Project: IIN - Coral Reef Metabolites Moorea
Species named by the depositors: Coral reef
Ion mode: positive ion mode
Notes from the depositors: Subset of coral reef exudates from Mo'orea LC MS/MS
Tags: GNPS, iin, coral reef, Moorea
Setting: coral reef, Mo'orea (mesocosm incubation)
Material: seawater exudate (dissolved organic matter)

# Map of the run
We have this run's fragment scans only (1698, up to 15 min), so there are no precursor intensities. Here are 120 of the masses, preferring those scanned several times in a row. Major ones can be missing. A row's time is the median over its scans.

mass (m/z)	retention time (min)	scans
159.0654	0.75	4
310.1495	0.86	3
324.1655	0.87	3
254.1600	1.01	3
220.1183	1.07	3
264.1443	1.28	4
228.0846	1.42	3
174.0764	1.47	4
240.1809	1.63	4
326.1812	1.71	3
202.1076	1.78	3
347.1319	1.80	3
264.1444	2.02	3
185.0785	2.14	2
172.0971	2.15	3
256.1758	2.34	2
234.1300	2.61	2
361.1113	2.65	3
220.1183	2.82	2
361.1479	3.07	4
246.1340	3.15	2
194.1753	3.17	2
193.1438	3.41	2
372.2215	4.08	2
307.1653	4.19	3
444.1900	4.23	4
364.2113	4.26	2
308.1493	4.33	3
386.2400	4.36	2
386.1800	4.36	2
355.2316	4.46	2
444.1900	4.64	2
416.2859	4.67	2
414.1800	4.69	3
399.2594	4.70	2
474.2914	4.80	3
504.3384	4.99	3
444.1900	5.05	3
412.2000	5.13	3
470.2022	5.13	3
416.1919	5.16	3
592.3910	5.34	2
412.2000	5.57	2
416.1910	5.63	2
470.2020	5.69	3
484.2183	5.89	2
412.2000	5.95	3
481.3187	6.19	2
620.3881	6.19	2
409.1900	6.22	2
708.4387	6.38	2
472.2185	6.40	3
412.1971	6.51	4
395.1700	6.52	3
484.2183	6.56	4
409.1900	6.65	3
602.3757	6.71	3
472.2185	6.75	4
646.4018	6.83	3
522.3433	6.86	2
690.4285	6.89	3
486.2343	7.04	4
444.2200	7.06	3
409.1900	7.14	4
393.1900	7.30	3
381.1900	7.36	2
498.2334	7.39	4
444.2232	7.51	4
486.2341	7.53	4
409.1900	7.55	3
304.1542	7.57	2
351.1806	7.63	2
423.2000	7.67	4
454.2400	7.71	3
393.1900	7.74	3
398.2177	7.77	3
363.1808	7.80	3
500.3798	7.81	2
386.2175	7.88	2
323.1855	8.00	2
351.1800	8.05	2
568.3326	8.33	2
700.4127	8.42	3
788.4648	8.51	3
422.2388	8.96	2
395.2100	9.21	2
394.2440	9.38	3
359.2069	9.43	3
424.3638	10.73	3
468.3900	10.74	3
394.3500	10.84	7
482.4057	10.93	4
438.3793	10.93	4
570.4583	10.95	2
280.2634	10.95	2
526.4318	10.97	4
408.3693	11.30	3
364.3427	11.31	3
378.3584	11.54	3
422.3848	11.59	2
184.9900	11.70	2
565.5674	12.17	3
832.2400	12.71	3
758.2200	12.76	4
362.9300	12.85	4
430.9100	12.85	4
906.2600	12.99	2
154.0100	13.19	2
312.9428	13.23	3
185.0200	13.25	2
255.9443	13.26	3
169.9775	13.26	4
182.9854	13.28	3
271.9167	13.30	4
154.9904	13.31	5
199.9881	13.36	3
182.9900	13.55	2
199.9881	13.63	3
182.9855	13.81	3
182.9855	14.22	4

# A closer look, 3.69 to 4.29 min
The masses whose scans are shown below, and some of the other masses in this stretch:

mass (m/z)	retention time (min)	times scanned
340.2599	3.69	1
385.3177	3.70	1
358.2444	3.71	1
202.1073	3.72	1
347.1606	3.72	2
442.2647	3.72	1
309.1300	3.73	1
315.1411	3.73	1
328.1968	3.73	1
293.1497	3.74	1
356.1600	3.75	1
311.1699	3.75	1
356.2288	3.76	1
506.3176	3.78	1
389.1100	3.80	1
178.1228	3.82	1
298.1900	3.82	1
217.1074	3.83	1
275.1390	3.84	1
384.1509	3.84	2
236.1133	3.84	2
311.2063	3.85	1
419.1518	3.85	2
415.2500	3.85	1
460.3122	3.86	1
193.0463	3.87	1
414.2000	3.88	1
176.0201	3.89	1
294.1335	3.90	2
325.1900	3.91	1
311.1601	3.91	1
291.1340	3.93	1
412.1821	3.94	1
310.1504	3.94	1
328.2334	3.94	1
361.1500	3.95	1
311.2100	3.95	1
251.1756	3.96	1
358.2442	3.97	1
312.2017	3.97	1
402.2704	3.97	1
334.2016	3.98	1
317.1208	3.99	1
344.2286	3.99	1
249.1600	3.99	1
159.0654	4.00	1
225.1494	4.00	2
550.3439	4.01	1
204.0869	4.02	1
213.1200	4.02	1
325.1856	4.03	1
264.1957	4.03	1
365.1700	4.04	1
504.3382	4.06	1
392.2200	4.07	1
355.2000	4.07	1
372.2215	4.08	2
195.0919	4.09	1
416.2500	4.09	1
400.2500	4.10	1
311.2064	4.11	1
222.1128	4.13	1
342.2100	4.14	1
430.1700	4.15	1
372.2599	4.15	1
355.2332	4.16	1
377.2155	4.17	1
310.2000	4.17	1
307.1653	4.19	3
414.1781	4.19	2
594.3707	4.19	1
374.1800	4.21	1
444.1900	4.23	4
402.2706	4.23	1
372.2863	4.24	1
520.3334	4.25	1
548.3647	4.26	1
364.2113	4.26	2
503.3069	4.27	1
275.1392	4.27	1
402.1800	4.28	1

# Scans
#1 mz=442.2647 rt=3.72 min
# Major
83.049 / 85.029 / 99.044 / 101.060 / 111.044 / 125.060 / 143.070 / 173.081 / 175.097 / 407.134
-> Tentative composition C19H40NO10+.
Fragment ions:
- 83.049: C5H7O+
- 85.029: C4H5O2+
- 99.044: C5H7O2+
- 101.060: C5H9O2+
- 111.044: C6H7O2+
- 125.060: C7H9O2+
- 143.070: C7H11O3+
- 173.081: C8H13O4+
- 175.097: C8H15O4+

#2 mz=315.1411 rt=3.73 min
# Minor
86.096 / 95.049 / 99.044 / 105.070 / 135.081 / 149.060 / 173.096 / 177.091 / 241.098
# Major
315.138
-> Small ions: 135.081 C9H11O+, 105.070 C8H9+, 99.044 C5H7O2+, 95.049 C6H7O+, 86.096 C5H12N+.

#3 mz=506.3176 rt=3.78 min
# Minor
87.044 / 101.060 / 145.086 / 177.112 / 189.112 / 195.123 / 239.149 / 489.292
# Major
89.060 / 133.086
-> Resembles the [M+NH4]+ spectrum of undecaethylene glycol (OCCOCCOCCOCCOCCOCCOCCOCCOCCOCCOCCO, m/z 520.3328); the precursor differs by -CH2. Likely C21H44O12, observed as [M+NH4]+. The scaffold is a hypothesis.
Fragment ions:
- 87.044: C4H7O2+
- 89.060: C4H9O2+
- 133.086: C6H13O3+
- 177.112: C8H17O4+
- 489.292: C21H45O12+ loss of NH3

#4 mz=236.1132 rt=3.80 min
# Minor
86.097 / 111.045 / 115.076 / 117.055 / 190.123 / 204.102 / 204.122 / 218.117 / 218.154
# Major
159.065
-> [M+NH4]+ of C9H14O6, probably triacetin, CC(=O)OCC(COC(C)=O)OC(C)=O.
Fragment ions:
- 117.055: C5H9O3+ loss of C4H9NO3
- 159.065: C7H11O4+ loss of C2H7NO2
Ranked candidates for C9H14O6 [M+NH4]+:
- 0.80 triacetin, CC(=O)OCC(COC(C)=O)OC(C)=O
- 0.04 1,1-diacetyloxypropan-2-yl acetate, CC(=O)OC(C)C(OC(C)=O)OC(C)=O
- 0.16 none of these

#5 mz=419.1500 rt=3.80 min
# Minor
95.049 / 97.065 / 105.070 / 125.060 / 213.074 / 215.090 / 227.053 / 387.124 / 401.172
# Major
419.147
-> Neutral losses: CH4O to 387.124. Small ions: 125.060 C7H9O2+, 105.070 C8H9+, 97.065 C6H9O+, 95.049 C6H7O+.

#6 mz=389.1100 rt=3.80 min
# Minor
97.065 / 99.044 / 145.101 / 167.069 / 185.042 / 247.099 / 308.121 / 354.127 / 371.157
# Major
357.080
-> Small ions: 145.101 C11H13+, 99.044 C5H7O2+, 97.065 C6H9O+.

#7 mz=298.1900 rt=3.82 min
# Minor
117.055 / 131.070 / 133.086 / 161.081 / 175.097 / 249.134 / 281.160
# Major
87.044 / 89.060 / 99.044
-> Small ions: 133.086 C6H13O3+, 89.060 C4H9O2+, 87.044 C4H7O2+.

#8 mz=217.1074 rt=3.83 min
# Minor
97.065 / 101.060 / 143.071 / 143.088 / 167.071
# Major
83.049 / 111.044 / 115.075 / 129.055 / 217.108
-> The ion is C10H17O5+.
Fragment ions:
- 83.049: C5H7O+ loss of C5H10O4
- 97.065: C6H9O+ loss of C4H8O4
- 101.060: C5H9O2+ loss of C5H8O3
- 111.044: C6H7O2+ loss of C4H10O3
- 115.075: C6H11O2+ loss of C4H6O3
- 129.055: C6H9O3+ loss of C4H8O2
- 143.071: C7H11O3+ loss of C3H6O2
- 167.071: C9H11O3+
- 217.108: C10H17O5+ (precursor)

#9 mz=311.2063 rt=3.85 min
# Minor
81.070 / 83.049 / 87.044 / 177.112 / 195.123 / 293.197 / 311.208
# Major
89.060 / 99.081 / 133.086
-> Ion C14H31O7+, likely [M+H]+ of C14H30O7; structure open.
Fragment ions:
- 81.070: C6H9+
- 83.049: C5H7O+
- 87.044: C4H7O2+
- 89.060: C4H9O2+
- 99.081: C6H11O+
- 133.086: C6H13O3+ loss of C8H18O4
- 177.112: C8H17O4+ loss of C6H14O3
- 195.123: C8H19O5+ loss of C6H12O2
- 311.208: C14H31O7+ (precursor)
Ranked candidates for C14H30O7 [M+H]+:
- 0.49 CCC(CO)(CO)COCCOCCOCCOCCO
- 0.51 none of these

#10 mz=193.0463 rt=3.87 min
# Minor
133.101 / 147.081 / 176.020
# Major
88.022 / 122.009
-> The ion is C6H13N2OS2+.
Fragment ions:
- 88.022: C3H6NS+ loss of C3H7NOS
- 122.009: C3H8NS2+ loss of C3H5NO
- 176.020: C6H10NOS2+ loss of NH3

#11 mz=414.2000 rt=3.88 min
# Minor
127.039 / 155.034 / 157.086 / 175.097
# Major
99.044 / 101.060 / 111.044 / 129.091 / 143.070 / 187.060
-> Small ions: 157.086 C8H13O3+, 155.034 C7H7O4+, 143.070 C7H11O3+, 129.091 C7H13O2+, 127.039 C6H7O3+, 111.044 C6H7O2+, 101.060 C5H9O2+, 99.044 C5H7O2+. Candidate ion formulas, none certain: C20H29N3NaO5+, score 0.08.

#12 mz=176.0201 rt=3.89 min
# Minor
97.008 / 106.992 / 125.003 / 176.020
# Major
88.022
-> The ion is C6H10NOS2+.
Fragment ions:
- 88.022: C3H6NS+ loss of C3H4OS
- 176.020: C6H10NOS2+ (precursor)
Ranked candidates for C6H11NO2S2 [M+H-H2O]+:
- 0.30 3-(dimethylcarbamothioylsulfanyl)propanoic acid, CN(C)C(=S)SCCC(=O)O
- 0.70 none of these

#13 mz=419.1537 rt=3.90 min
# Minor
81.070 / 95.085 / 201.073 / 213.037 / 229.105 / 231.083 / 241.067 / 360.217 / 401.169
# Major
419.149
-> Small ions: 95.085 C7H11+, 81.070 C6H9+. Candidate ion formulas, none certain: C23H23N4O2S+, score 0.29.

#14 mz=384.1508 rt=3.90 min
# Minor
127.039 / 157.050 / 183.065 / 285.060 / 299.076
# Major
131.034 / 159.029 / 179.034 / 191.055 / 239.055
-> Ion C14H26NO11+, likely [M+NH4]+ of C14H22O11; structure open.
Fragment ions:
- 127.039: C6H7O3+
- 131.034: C5H7O4+
- 157.050: C7H9O4+
- 159.029: C6H7O5+
- 179.034: C9H7O4+
- 183.065: C9H11O4+
- 191.055: C7H11O6+ loss of C7H15NO5
- 239.055: C11H11O6+
- 285.060: C12H13O8+
- 299.076: C13H15O8+

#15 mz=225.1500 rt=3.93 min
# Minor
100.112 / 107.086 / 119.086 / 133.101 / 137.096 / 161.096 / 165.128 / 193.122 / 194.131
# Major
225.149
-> Neutral losses: C2H4O2 to 165.128. Small ions: 165.128 C11H17O+, 137.096 C9H13O+, 133.101 C10H13+, 119.086 C9H11+, 107.086 C8H11+.

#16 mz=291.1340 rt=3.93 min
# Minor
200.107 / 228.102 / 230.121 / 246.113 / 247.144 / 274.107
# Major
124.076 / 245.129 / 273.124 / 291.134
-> The ion is C15H19N2O4+.
Fragment ions:
- 124.076: C7H10NO+ loss of C8H9NO3
- 200.107: C13H14NO+ loss of C2H5NO3
- 228.102: C14H14NO2+ loss of CH5NO2
- 245.129: C14H17N2O2+ loss of CH2O2
- 246.113: C14H16NO3+ loss of CH3NO
- 247.144: C14H19N2O2+ loss of CO2
- 273.124: C15H17N2O3+ loss of H2O
- 274.107: C15H16NO4+ loss of NH3
- 291.134: C15H19N2O4+ (precursor)

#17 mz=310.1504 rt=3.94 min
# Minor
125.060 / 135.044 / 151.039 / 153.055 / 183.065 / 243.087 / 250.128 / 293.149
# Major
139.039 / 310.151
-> Ion C12H24NO8+, likely [M+NH4]+ of C12H20O8; structure open.
Fragment ions:
- 125.060: C7H9O2+
- 135.044: C8H7O2+
- 139.039: C7H7O3+
- 151.039: C8H7O3+
- 153.055: C8H9O3+
- 183.065: C9H11O4+
- 243.087: C11H15O6+
- 250.128: C10H20NO6+ loss of C2H4O2
- 310.151: C12H24NO8+ (precursor)

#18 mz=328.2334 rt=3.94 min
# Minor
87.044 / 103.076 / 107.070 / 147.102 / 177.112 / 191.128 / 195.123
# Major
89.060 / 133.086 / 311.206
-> Ion C14H34NO7+, likely [M+NH4]+ of C14H30O7; structure open.
Fragment ions:
- 87.044: C4H7O2+
- 89.060: C4H9O2+
- 103.076: C5H11O2+
- 107.070: C4H11O3+
- 133.086: C6H13O3+
- 147.102: C7H15O3+
- 177.112: C8H17O4+
- 195.123: C8H19O5+ loss of C6H15NO2
- 311.206: C14H31O7+ loss of NH3
Ranked candidates for C14H30O7 [M+NH4]+:
- 0.10 OCCCOCCOCCOCCOCCOCCCO
- 0.05 OCCCOCCCOCCOCCOCCOCCO (in silico)
- 0.04 CC(O)COC(C)COCCOCCOCCOCCO (in silico)
- 0.81 none of these

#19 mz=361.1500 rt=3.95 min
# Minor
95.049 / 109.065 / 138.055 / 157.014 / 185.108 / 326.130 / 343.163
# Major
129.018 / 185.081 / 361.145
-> Small ions: 157.014 C6H5O5+, 138.055 C7H8NO2+, 129.018 C5H5O4+, 109.065 C7H9O+, 95.049 C6H7O+.

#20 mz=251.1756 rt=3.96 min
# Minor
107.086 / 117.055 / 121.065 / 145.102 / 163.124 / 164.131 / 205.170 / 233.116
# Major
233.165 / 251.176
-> Ion C14H23N2O2+, likely [M+H]+ of C14H22N2O2; structure open.
Fragment ions:
- 205.170: C13H21N2+ loss of CH2O2
- 233.165: C14H21N2O+ loss of H2O
- 251.176: C14H23N2O2+ (precursor)

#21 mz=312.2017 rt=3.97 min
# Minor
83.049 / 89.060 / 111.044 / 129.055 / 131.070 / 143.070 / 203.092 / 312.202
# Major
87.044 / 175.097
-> Ion C13H30NO7+, likely [M+NH4]+ of C13H26O7; structure open.
Fragment ions:
- 83.049: C5H7O+
- 87.044: C4H7O2+
- 89.060: C4H9O2+
- 111.044: C6H7O2+
- 129.055: C6H9O3+
- 131.070: C6H11O3+
- 143.070: C7H11O3+
- 312.202: C13H30NO7+ (precursor)

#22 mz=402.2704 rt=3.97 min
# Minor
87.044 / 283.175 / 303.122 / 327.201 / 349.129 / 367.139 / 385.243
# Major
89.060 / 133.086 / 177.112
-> Ion C17H40NO9+, likely [M+NH4]+ of C17H36O9; structure open.
Fragment ions:
- 87.044: C4H7O2+
- 89.060: C4H9O2+
- 133.086: C6H13O3+
- 177.112: C8H17O4+
- 283.175: C12H27O7+ loss of C5H13NO2
- 327.201: C14H31O8+ loss of C3H9NO
- 385.243: C17H37O9+ loss of NH3

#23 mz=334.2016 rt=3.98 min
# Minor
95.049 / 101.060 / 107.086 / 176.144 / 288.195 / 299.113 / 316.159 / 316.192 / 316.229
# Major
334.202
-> Ion C19H28NO4+, likely [M+H]+ of C19H27NO4; structure open.
Fragment ions:
- 95.049: C6H7O+
- 101.060: C5H9O2+
- 107.086: C8H11+
- 176.144: C12H18N+ loss of C7H10O4
- 288.195: C18H26NO2+ loss of CH2O2
- 316.192: C19H26NO3+ loss of H2O
- 334.202: C19H28NO4+ (precursor)

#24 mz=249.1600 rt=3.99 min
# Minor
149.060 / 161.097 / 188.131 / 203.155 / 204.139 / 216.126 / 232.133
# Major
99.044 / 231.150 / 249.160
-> Ion C14H21N2O2+, likely [M+H]+ of C14H20N2O2; structure open.
Fragment ions:
- 99.044: C5H7O2+ loss of C9H14N2
- 203.155: C13H19N2+ loss of CH2O2
- 204.139: C13H18NO+ loss of CH3NO
- 231.150: C14H19N2O+ loss of H2O
- 249.160: C14H21N2O2+ (precursor)

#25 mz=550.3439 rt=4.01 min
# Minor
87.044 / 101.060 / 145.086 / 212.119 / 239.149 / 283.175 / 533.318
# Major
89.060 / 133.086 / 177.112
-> [M+NH4]+ of C23H48O13; a weak lead is OCCOCCOCCOCC(COCCOCCO)(COCCOCCO)COCCOCCO or something close to it.
Fragment ions:
- 87.044: C4H7O2+
- 89.060: C4H9O2+
- 101.060: C5H9O2+
- 133.086: C6H13O3+
- 145.086: C7H13O3+
- 177.112: C8H17O4+
- 239.149: C10H23O6+
- 283.175: C12H27O7+
- 533.318: C23H49O13+ loss of NH3

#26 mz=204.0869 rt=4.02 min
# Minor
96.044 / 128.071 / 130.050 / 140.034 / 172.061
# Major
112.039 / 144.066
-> The ion is C8H14NO5+.
Fragment ions:
- 112.039: C5H6NO2+ loss of C3H8O3
- 140.034: C6H6NO3+
- 144.066: C6H10NO3+ loss of C2H4O2
- 172.061: C7H10NO4+ loss of CH4O

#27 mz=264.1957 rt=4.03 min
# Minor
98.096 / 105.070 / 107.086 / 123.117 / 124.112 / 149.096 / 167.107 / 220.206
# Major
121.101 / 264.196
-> The ion is C16H26NO2+.
Fragment ions:
- 98.096: C6H12N+ loss of C10H14O2
- 105.070: C8H9+ loss of C8H17NO2
- 107.086: C8H11+ loss of C8H15NO2
- 121.101: C9H13+ loss of C7H13NO2
- 123.117: C9H15+ loss of C7H11NO2
- 124.112: C8H14N+ loss of C8H12O2
- 149.096: C10H13O+ loss of C6H13NO
- 167.107: C10H15O2+ loss of C6H11N
- 220.206: C15H26N+ loss of CO2
- 264.196: C16H26NO2+ (precursor)

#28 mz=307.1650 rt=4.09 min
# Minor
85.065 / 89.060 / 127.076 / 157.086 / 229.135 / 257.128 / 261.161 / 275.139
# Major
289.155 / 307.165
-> The ion is C16H23N2O4+.
Fragment ions:
- 257.128: C15H17N2O2+
- 261.161: C15H21N2O2+ loss of CH2O2
- 275.139: C15H19N2O3+ loss of CH4O
- 289.155: C16H21N2O3+ loss of H2O
- 307.165: C16H23N2O4+ (precursor)

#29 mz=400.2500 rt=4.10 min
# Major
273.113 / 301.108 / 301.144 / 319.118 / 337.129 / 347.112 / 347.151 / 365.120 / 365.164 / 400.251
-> Unassigned.

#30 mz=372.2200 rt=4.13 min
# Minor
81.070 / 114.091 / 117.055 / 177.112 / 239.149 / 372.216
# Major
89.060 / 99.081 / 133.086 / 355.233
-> Small ions: 133.086 C6H13O3+, 117.055 C5H9O3+, 114.091 C6H12NO+, 99.081 C6H11O+, 89.060 C4H9O2+, 81.070 C6H9+.

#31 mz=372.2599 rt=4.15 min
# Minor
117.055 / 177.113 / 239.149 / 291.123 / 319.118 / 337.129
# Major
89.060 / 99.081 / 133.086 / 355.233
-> Ion C16H38NO8+, likely [M+NH4]+ of C16H34O8; structure open.
Fragment ions:
- 89.060: C4H9O2+
- 99.081: C6H11O+
- 117.055: C5H9O3+
- 133.086: C6H13O3+
- 177.113: C8H17O4+
- 239.149: C10H23O6+ loss of C6H15NO2
- 355.233: C16H35O8+ loss of NH3

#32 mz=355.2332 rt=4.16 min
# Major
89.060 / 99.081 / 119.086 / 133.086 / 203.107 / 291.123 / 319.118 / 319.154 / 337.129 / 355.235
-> Elutes with scan 31, and the two masses fit one molecule, C16H34O8, as [M+NH4]+ there and [M+H]+ here. So this ion is probably C16H35O8+.
Fragment ions:
- 89.060: C4H9O2+
- 99.081: C6H11O+
- 119.086: C9H11+
- 133.086: C6H13O3+
- 355.235: C16H35O8+ (precursor)

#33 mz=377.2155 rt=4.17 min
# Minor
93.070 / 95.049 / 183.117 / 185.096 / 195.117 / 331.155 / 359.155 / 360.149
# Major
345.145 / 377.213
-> Comes out with scan 31, and the two masses fit one molecule, C16H34O8, as [M+NH4]+ there and [M+Na]+ here. So this ion is probably C16H34NaO8+.

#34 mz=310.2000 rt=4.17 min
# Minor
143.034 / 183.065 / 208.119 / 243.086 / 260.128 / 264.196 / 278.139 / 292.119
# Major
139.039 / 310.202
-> Tentative composition C17H28NO4+.
Fragment ions:
- 139.039: C7H7O3+ loss of C10H21NO
- 143.034: C6H7O4+ loss of C11H21N
- 183.065: C9H11O4+ loss of C8H17N
- 264.196: C16H26NO2+ loss of CH2O2
- 310.202: C17H28NO4+ (precursor)

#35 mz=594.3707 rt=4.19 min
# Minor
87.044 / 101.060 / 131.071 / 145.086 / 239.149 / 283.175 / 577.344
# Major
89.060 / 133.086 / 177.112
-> Ion C25H56NO14+, likely [M+NH4]+ of C25H52O14; structure open.
Fragment ions:
- 87.044: C4H7O2+
- 89.060: C4H9O2+
- 101.060: C5H9O2+
- 131.071: C6H11O3+
- 133.086: C6H13O3+
- 145.086: C7H13O3+
- 177.112: C8H17O4+
- 239.149: C10H23O6+
- 283.175: C12H27O7+
- 577.344: C25H53O14+ loss of NH3
Ranked candidates for C25H52O14 [M+NH4]+:
- 0.07 OCCOCCOCCOCCOCCOCCOCC(O)COCCOCCOCCOCCOCCO (in silico)
- 0.05 OCCOCCOCCOCCOCCOCCOCCOCCOCCOCCOCCOCC(O)CO (in silico)
- 0.04 COC(O)COCCOCCOCCOCCOCCOCCOCCOCCOCCOCCOCCO
- 0.03 OCCOCCOCCOCCOCCOCCOCCOCC(O)COCCOCCOCCOCCO (in silico)
- 0.81 none of these

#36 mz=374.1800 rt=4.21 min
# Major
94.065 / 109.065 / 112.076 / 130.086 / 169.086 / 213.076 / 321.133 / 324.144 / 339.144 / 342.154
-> Tentative composition C17H28NO8+. Another ion of the same compound would help confirm this.
Fragment ions:
- 94.065: C6H8N+
- 109.065: C7H9O+
- 112.076: C6H10NO+
- 130.086: C6H12NO2+
- 169.086: C9H13O3+
- 213.076: C10H13O5+ loss of C7H15NO3
- 321.133: C17H21O6+ loss of 2 H2O + NH3
- 324.144: C16H22NO6+
- 339.144: C17H23O7+ loss of H2O + NH3
- 342.154: C16H24NO7+ loss of CH4O

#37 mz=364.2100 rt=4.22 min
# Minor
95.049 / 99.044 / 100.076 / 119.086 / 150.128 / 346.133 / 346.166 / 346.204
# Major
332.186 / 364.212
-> Tentative composition C20H30NO5+.
Fragment ions:
- 95.049: C6H7O+
- 99.044: C5H7O2+
- 100.076: C5H10NO+
- 119.086: C9H11+
- 150.128: C10H16N+
- 332.186: C19H26NO4+ loss of CH4O
- 364.212: C20H30NO5+ (precursor)

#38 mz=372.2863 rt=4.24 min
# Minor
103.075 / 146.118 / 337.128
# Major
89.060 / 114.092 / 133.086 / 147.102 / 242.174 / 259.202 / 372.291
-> Small ions: 147.102 C7H15O3+, 146.118 C7H16NO2+, 133.086 C6H13O3+, 114.092 C6H12NO+, 103.075 C5H11O2+, 89.060 C4H9O2+.

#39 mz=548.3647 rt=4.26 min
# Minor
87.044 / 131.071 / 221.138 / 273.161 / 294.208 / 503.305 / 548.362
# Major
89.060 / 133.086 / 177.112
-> Ion C24H54NO12+, likely [M+NH4]+ of C24H50O12; structure open.
Fragment ions:
- 87.044: C4H7O2+
- 89.060: C4H9O2+
- 131.071: C6H11O3+
- 133.086: C6H13O3+
- 177.112: C8H17O4+
- 503.305: C22H47O12+ loss of C2H7N
- 548.362: C24H54NO12+ (precursor)
Ranked candidates for C24H50O12 [M+NH4]+:
- 0.13 CCOCCOCCOCCOCCOCCOCCOCCOCCOCCOCCOCCO (in silico)
- 0.87 none of these

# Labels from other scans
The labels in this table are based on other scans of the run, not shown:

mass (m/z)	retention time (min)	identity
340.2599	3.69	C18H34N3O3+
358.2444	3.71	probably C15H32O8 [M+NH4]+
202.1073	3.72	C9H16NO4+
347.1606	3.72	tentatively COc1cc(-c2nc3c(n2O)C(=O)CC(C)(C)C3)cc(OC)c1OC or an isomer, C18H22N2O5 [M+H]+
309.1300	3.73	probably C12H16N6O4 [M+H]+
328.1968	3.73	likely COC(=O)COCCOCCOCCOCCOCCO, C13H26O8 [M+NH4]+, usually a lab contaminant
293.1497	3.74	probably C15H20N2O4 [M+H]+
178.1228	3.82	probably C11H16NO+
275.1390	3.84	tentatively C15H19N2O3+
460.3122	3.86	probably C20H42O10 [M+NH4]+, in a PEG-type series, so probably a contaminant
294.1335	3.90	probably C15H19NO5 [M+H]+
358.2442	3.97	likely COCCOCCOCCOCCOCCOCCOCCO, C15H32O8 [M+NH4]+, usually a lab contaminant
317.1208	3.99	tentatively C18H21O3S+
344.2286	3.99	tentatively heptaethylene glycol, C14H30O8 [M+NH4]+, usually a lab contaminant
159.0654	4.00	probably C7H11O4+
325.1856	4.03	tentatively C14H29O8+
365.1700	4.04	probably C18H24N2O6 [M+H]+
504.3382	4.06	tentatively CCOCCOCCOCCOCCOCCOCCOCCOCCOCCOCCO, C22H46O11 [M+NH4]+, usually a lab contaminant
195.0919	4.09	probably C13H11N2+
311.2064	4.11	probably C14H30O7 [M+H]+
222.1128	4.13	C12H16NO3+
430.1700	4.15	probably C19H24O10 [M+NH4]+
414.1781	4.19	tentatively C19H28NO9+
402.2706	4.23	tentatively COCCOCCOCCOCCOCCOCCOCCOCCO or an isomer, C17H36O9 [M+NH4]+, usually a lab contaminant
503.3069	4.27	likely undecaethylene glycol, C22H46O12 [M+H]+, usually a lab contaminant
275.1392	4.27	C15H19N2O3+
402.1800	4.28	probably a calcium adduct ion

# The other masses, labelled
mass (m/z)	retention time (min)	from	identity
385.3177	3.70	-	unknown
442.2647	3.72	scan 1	tentatively C19H40NO10+
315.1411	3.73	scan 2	unknown
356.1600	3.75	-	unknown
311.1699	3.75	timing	probably [M+H]+ of the molecule that gives 328.1968 (likely COC(=O)COCCOCCOCCOCCOCCO), usually a lab contaminant
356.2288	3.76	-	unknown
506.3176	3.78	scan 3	probably C21H44O12 [M+NH4]+, in a PEG-type series, so probably a contaminant
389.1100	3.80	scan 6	unknown
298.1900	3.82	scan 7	unknown
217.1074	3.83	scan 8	C10H17O5+
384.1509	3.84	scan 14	probably C14H22O11 [M+NH4]+
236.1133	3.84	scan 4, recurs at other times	likely triacetin, C9H14O6 [M+NH4]+ (perhaps background, or a peak's tail)
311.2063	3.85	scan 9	probably C14H30O7 [M+H]+
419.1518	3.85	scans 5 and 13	unknown
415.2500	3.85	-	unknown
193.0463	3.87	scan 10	C6H13N2OS2+
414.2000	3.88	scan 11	unknown
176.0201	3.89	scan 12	C6H10NOS2+
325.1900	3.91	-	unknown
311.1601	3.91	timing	probably [M+NH4]+ of the molecule that gives 294.1335 (C15H19NO5)
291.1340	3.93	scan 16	C15H19N2O4+
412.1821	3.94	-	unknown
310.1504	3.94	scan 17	probably C12H20O8 [M+NH4]+
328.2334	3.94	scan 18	probably C14H30O7 [M+NH4]+, in a PEG-type series, so probably a contaminant
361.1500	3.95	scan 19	unknown
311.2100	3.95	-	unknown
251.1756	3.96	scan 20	probably C14H22N2O2 [M+H]+
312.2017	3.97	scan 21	probably C13H26O7 [M+NH4]+
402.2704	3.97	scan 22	probably C17H36O9 [M+NH4]+
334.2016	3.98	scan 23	probably C19H27NO4 [M+H]+
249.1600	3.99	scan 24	probably C14H20N2O2 [M+H]+
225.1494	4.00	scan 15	unknown
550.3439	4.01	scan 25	tentatively OCCOCCOCCOCC(COCCOCCO)(COCCOCCO)COCCOCCO or an isomer, C23H48O13 [M+NH4]+, usually a lab contaminant
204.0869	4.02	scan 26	C8H14NO5+
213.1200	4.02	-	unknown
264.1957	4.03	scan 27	C16H26NO2+
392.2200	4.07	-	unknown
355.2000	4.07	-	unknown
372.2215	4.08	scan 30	unknown
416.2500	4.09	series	likely an ethoxylated polymer, one of a series with steps of C2H4O
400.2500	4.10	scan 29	unknown
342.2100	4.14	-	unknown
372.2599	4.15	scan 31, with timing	probably [M+NH4]+ of the molecule that gives 355.2332 (C16H34O8)
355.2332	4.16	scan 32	probably C16H34O8 [M+H]+
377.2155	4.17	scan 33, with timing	probably [M+Na]+ of the molecule that gives 355.2332 (C16H34O8)
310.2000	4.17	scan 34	tentatively C17H28NO4+
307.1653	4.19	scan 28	C16H23N2O4+
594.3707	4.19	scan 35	probably C25H52O14 [M+NH4]+, in a PEG-type series, so probably a contaminant
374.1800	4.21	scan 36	tentatively C17H28NO8+
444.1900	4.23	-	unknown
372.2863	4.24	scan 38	unknown
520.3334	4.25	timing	probably [M+NH4]+ of the molecule that gives 503.3069 (likely undecaethylene glycol), usually a lab contaminant
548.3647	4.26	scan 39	probably C24H50O12 [M+NH4]+, in a PEG-type series, so probably a contaminant
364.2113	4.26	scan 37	tentatively C20H30NO5+

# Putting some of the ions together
- At 3.73 min, 2 masses probably come from one molecule, likely COC(=O)COCCOCCOCCOCCOCCO (C13H26O8), usually a lab contaminant: 328.1968 [M+NH4]+ and 311.1699 [M+H]+.
- At 3.90 min, 2 masses probably come from one molecule, C15H19NO5: 294.1335 [M+H]+ and 311.1601 [M+NH4]+.
- At 4.16 min, 3 masses probably come from one molecule, C16H34O8: 355.2332 [M+H]+, 377.2155 [M+Na]+ and 372.2599 [M+NH4]+.
- At 4.27 min, 2 masses probably come from one molecule, likely undecaethylene glycol (C22H46O12), usually a lab contaminant: 503.3069 [M+H]+ and 520.3334 [M+NH4]+.